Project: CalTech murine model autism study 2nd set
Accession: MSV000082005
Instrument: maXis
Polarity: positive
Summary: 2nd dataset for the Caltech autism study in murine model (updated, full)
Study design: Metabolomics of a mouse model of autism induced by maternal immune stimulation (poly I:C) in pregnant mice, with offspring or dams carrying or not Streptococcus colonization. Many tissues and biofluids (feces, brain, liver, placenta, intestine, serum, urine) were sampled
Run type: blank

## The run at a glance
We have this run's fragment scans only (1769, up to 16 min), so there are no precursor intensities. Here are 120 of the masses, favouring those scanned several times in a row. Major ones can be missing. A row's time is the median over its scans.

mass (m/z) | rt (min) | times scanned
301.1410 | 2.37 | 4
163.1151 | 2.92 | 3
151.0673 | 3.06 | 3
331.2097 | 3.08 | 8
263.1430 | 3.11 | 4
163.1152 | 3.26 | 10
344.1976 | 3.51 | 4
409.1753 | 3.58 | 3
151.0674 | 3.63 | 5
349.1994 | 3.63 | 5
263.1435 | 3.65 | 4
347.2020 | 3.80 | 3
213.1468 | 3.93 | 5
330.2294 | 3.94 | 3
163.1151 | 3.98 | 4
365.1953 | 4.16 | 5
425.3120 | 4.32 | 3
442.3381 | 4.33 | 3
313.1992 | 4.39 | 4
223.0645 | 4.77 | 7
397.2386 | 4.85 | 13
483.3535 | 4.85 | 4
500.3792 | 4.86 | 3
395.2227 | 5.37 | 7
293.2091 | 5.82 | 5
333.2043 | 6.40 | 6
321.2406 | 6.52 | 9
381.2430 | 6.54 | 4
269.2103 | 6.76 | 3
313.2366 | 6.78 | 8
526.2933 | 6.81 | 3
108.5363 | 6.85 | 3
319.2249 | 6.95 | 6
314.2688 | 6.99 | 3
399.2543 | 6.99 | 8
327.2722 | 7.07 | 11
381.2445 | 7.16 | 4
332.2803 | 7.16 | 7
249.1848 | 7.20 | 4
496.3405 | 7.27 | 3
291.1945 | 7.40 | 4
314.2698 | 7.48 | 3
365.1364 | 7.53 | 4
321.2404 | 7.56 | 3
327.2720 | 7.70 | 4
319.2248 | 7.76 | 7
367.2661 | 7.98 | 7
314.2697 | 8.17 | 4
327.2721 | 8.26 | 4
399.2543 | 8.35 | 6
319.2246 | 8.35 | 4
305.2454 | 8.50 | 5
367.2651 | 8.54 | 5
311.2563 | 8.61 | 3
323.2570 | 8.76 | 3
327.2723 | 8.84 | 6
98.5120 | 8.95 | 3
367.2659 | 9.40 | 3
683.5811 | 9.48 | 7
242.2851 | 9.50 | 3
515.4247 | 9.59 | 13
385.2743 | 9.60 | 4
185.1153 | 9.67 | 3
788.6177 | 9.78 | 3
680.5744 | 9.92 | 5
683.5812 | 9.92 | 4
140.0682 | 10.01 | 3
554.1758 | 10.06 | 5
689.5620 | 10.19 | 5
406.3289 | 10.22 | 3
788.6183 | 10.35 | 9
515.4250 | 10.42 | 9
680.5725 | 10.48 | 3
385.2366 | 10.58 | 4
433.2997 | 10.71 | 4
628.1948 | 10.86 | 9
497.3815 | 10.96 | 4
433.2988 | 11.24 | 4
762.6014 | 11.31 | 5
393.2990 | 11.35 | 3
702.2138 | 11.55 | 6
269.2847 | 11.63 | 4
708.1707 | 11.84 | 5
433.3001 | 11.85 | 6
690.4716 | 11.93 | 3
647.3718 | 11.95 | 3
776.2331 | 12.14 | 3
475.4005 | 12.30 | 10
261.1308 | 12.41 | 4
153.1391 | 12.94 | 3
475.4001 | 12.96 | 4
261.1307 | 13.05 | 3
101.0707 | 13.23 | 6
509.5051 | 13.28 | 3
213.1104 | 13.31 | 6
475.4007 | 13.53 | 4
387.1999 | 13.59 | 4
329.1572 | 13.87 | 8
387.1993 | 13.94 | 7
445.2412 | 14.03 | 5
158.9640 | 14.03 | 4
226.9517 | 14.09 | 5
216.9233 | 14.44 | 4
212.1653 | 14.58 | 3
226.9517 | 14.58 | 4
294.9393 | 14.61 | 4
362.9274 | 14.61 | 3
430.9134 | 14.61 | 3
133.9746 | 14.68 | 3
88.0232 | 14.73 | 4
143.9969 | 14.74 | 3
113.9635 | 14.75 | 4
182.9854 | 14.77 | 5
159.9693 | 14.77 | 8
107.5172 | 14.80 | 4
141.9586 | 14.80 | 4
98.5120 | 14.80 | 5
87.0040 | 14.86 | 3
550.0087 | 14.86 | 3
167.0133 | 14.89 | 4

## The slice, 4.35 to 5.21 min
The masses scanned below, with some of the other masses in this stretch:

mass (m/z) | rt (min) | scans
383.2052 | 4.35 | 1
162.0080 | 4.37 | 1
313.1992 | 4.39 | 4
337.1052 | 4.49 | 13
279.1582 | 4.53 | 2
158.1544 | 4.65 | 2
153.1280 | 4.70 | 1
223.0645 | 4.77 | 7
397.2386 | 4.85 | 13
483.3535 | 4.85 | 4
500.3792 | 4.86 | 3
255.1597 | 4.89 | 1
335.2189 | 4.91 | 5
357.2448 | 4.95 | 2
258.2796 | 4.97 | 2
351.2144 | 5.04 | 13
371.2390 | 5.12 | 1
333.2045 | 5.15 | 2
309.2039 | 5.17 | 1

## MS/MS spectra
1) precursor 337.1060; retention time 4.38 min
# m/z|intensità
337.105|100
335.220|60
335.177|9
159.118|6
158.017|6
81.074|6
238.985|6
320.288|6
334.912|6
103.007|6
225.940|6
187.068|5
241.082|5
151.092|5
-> Ion formula probably C20H17O5+. A better scan would help confirm this.

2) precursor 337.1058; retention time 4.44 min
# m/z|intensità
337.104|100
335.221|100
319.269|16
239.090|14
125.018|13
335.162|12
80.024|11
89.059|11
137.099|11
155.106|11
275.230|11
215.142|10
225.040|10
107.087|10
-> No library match. No confident formula. By mass alone: 107.087 C8H11+, 89.059 C4H9O2+.

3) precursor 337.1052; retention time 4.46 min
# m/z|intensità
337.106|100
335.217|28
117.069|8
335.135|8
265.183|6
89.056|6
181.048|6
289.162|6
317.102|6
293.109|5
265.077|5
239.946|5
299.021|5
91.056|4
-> Ion formula probably C20H17O5+. A better scan would help confirm this.

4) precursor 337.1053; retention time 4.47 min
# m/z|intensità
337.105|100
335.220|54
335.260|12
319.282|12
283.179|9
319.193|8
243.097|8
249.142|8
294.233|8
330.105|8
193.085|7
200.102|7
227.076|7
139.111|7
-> Ion formula probably C20H17O5+. A better scan would help confirm this.

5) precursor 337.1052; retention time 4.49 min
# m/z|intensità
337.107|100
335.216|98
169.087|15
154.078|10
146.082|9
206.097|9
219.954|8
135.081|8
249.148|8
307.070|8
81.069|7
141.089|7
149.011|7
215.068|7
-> Ion formula probably C20H17O5+. A better scan would help confirm this.

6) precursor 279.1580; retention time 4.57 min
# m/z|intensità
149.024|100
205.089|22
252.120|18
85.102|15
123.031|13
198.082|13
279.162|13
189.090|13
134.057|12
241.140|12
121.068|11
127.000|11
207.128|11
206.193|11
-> Tentatively Dibutyl phthalate, CCCCOC(=O)c1ccccc1C(=O)OCCCC or a related isomer (C16H22O4, [M+H]+).

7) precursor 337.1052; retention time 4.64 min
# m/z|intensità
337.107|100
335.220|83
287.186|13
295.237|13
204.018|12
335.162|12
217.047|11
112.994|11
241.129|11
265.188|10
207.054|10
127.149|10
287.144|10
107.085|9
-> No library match. No confident formula. By mass alone: 127.149 C9H19+, 107.085 C8H11+.

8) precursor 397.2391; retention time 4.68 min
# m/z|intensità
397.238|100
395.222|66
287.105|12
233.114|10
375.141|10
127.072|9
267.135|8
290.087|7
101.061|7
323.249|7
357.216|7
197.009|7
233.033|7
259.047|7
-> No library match. No confident formula. By mass alone: 101.061 C5H9O2+.

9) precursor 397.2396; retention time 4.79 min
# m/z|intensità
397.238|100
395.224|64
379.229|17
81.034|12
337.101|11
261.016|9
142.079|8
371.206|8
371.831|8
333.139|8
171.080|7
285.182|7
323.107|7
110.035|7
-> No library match. No confident formula. Neutral losses: H2O to 379.229. By mass alone: 110.035 C4H4N3O+.

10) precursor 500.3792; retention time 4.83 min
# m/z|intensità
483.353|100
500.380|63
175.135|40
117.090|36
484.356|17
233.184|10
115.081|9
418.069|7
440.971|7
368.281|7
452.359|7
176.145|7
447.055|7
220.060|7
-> Ion formula C24H54NO9+; adduct and structure open. This ion alone may not settle the call. (p = 0.91).
Peak formulas, by exact mass: m/z 117.090 C6H13O2+; m/z 175.135 C12H17N+•; m/z 176.145 C12H18N+; m/z 368.281 C21H38NO4+; m/z 452.359 C23H50NO7+ loss of CH4O2; m/z 483.353 C24H51O9+ loss of NH3; m/z 500.380 C24H54NO9+ precursor

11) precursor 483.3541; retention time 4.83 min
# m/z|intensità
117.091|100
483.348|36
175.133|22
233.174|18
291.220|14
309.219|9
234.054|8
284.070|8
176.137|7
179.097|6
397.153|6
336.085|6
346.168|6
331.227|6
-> [M+H]+ of C24H50O9, probably PPG (8), CC(O)COC(C)COC(C)COC(C)COC(C)COC(C)COC(C)COC(C)CO. (p = 0.85). Class: Organooxygen compounds.
Ranked candidates for C24H50O9 [M+H]+: PPG (8), CC(O)COC(C)COC(C)COC(C)COC(C)COC(C)COC(C)COC(C)CO, p=0.85; CC(O)COC(C)COC(C)COC(C)COCC(C)OCC(C)OCC(C)OCC(C)O, p=0.05; something else, p=0.10
Peak formulas, by exact mass: m/z 117.091 C6H13O2+; m/z 175.133 C9H19O3+; m/z 233.174 C12H25O4+; m/z 483.348 C24H51O9+ precursor

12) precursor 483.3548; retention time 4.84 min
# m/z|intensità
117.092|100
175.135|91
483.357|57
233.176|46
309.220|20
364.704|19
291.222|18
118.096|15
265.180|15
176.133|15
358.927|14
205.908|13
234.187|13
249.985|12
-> [M+H]+ of C24H50O9, probably PPG (8), CC(O)COC(C)COC(C)COC(C)COC(C)COC(C)COC(C)COC(C)CO. Much of the strong signal is not assigned to this ion.

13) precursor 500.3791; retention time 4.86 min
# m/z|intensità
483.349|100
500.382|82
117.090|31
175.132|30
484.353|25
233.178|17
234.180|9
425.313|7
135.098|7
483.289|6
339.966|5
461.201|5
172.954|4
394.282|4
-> Comes out with scan 11, and together they fit one molecule, C24H50O9, as [M+H]+ there and [M+NH4]+ here. That would make the ion C24H54NO9+.

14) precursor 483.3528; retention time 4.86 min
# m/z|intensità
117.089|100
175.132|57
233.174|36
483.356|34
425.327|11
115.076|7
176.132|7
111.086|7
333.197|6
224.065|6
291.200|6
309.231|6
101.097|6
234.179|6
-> Ion formula C24H51O9+; adduct and structure open.

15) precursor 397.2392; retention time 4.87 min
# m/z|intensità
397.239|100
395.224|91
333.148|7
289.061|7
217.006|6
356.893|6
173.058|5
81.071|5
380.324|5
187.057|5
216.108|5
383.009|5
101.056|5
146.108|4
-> Ion formula probably C26H29N4+.

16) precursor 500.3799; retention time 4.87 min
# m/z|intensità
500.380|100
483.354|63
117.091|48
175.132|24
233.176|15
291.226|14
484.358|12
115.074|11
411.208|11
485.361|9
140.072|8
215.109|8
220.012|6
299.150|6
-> Comes out with scan 11, and together they fit one molecule, C24H50O9, as [M+H]+ there and [M+NH4]+ here. Tentatively PPG (8), CC(O)COC(C)COC(C)COC(C)COC(C)COC(C)COC(C)COC(C)CO (C24H50O9, [M+NH4]+). (p = 0.54).
Ranked candidates for C24H50O9 [M+NH4]+: PPG (8), CC(O)COC(C)COC(C)COC(C)COC(C)COC(C)COC(C)COC(C)CO, p=0.54; something else, p=0.46
Peak formulas, by exact mass: m/z 117.091 C6H13O2+; m/z 175.132 C9H19O3+; m/z 215.109 C14H15O2+; m/z 233.176 C12H25O4+; m/z 483.354 C24H51O9+ loss of NH3; m/z 500.380 C24H54NO9+ precursor

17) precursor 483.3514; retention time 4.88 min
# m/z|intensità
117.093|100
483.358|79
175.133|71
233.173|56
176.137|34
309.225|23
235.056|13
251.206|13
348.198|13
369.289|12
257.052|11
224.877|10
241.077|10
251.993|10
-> Ion formula C24H51O9+; adduct and structure open. A better scan would help confirm this.

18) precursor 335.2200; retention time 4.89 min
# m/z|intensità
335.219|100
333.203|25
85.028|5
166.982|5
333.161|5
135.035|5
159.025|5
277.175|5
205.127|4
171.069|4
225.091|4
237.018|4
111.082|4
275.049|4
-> Ion formula probably C18H32NaO4+.

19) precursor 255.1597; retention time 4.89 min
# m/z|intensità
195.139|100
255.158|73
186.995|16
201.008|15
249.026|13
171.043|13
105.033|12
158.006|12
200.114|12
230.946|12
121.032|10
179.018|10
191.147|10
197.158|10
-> Ion formula probably C14H23O4+.

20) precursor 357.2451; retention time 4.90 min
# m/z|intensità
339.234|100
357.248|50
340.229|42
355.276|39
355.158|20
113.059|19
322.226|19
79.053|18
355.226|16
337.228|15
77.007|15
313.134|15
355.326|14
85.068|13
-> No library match. No confident formula. Neutral losses: H2O to 339.234.

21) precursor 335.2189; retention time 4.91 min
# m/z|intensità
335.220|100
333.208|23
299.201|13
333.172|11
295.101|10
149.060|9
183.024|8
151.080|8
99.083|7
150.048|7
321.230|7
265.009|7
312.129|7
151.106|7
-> Ion formula probably C18H32NaO4+.

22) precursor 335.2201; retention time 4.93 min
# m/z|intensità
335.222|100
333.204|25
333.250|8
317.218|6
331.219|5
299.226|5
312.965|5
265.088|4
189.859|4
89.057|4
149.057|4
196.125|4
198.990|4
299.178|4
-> Ion formula probably C20H31O4+. This spectrum alone may not be enough to confirm it.

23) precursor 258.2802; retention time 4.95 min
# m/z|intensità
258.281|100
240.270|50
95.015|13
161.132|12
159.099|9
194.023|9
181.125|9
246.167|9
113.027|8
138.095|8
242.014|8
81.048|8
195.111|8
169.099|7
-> Ion formula probably C16H36NO+.

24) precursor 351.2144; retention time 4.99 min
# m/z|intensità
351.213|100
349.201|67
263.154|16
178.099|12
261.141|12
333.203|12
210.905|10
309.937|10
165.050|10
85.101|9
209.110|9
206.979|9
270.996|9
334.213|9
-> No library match. No confident formula. Neutral losses: H2O to 333.203. By mass alone: 85.101 C6H13+.

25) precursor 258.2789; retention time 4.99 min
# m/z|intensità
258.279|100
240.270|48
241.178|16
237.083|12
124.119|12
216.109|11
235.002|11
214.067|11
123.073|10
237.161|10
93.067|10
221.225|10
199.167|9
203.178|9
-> Ion formula probably C16H36NO+.

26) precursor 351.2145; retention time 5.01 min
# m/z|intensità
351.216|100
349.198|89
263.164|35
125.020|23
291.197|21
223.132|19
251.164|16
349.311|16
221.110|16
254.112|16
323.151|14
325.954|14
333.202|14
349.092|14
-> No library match. No confident formula. Neutral losses: H2O to 333.202.

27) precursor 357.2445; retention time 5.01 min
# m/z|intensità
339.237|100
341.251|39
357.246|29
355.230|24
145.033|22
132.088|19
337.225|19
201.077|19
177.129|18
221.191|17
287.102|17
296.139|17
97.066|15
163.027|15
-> Ion formula probably C23H33O3+. Much of the strong signal is not assigned to this ion.

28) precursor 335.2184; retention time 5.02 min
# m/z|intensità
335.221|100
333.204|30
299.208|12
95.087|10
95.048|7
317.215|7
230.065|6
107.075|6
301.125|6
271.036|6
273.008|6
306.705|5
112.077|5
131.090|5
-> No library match. No confident formula. By mass alone: 112.077 C6H10NO+, 95.087 C7H11+.

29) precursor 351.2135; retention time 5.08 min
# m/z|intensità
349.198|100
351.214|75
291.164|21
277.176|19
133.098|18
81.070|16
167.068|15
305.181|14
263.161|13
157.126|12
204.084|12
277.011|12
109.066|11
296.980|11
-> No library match. Candidate ion formulas, none certain: C15H31N2O7+, score 0.08. By mass alone: 109.066 C7H9O+, 81.070 C6H9+.

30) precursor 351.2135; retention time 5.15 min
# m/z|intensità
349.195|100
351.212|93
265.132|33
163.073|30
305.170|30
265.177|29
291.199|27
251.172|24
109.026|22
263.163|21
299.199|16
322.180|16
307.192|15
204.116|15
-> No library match. No confident formula. Neutral losses: C2H6O to 305.170.

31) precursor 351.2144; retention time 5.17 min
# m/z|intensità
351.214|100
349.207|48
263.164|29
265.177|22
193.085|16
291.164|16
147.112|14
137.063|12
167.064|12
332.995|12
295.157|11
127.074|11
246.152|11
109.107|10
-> Ion formula probably C18H32NaO5+. This spectrum alone may not be enough to confirm it.

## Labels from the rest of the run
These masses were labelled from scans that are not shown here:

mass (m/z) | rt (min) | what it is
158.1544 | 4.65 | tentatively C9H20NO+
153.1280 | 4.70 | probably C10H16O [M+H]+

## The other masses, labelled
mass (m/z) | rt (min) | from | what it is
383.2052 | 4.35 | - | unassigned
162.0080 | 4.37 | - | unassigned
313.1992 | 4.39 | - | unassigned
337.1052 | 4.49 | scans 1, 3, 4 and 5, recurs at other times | tentatively C20H17O5+ (perhaps background, or a peak's tail)
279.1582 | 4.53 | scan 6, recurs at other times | tentatively Dibutyl phthalate or an isomer, C16H22O4 [M+H]+, usually a lab contaminant (perhaps background, or a peak's tail)
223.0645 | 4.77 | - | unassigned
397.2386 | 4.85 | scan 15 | tentatively C26H29N4+
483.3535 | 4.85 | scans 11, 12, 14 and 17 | likely PPG (8), C24H50O9 [M+H]+, usually a lab contaminant
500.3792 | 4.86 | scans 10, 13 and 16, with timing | probably [M+NH4]+ of the molecule that gives 483.3535 (likely PPG (8)), usually a lab contaminant
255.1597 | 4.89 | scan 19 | tentatively C14H23O4+
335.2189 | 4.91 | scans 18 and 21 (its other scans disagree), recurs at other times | tentatively C18H32NaO4+ (perhaps background, or a peak's tail)
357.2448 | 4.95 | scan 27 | tentatively C23H33O3+ (the spectrum may be mixed)
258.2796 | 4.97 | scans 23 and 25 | tentatively C16H36NO+
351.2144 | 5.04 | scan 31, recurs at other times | tentatively C18H32NaO5+ (perhaps background, or a peak's tail)
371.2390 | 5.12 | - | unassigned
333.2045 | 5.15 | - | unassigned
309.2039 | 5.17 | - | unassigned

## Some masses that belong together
- At 4.85 min, 2 masses probably come from one molecule, likely PPG (8) (C24H50O9), usually a lab contaminant: 483.3535 [M+H]+ and 500.3792 [M+NH4]+.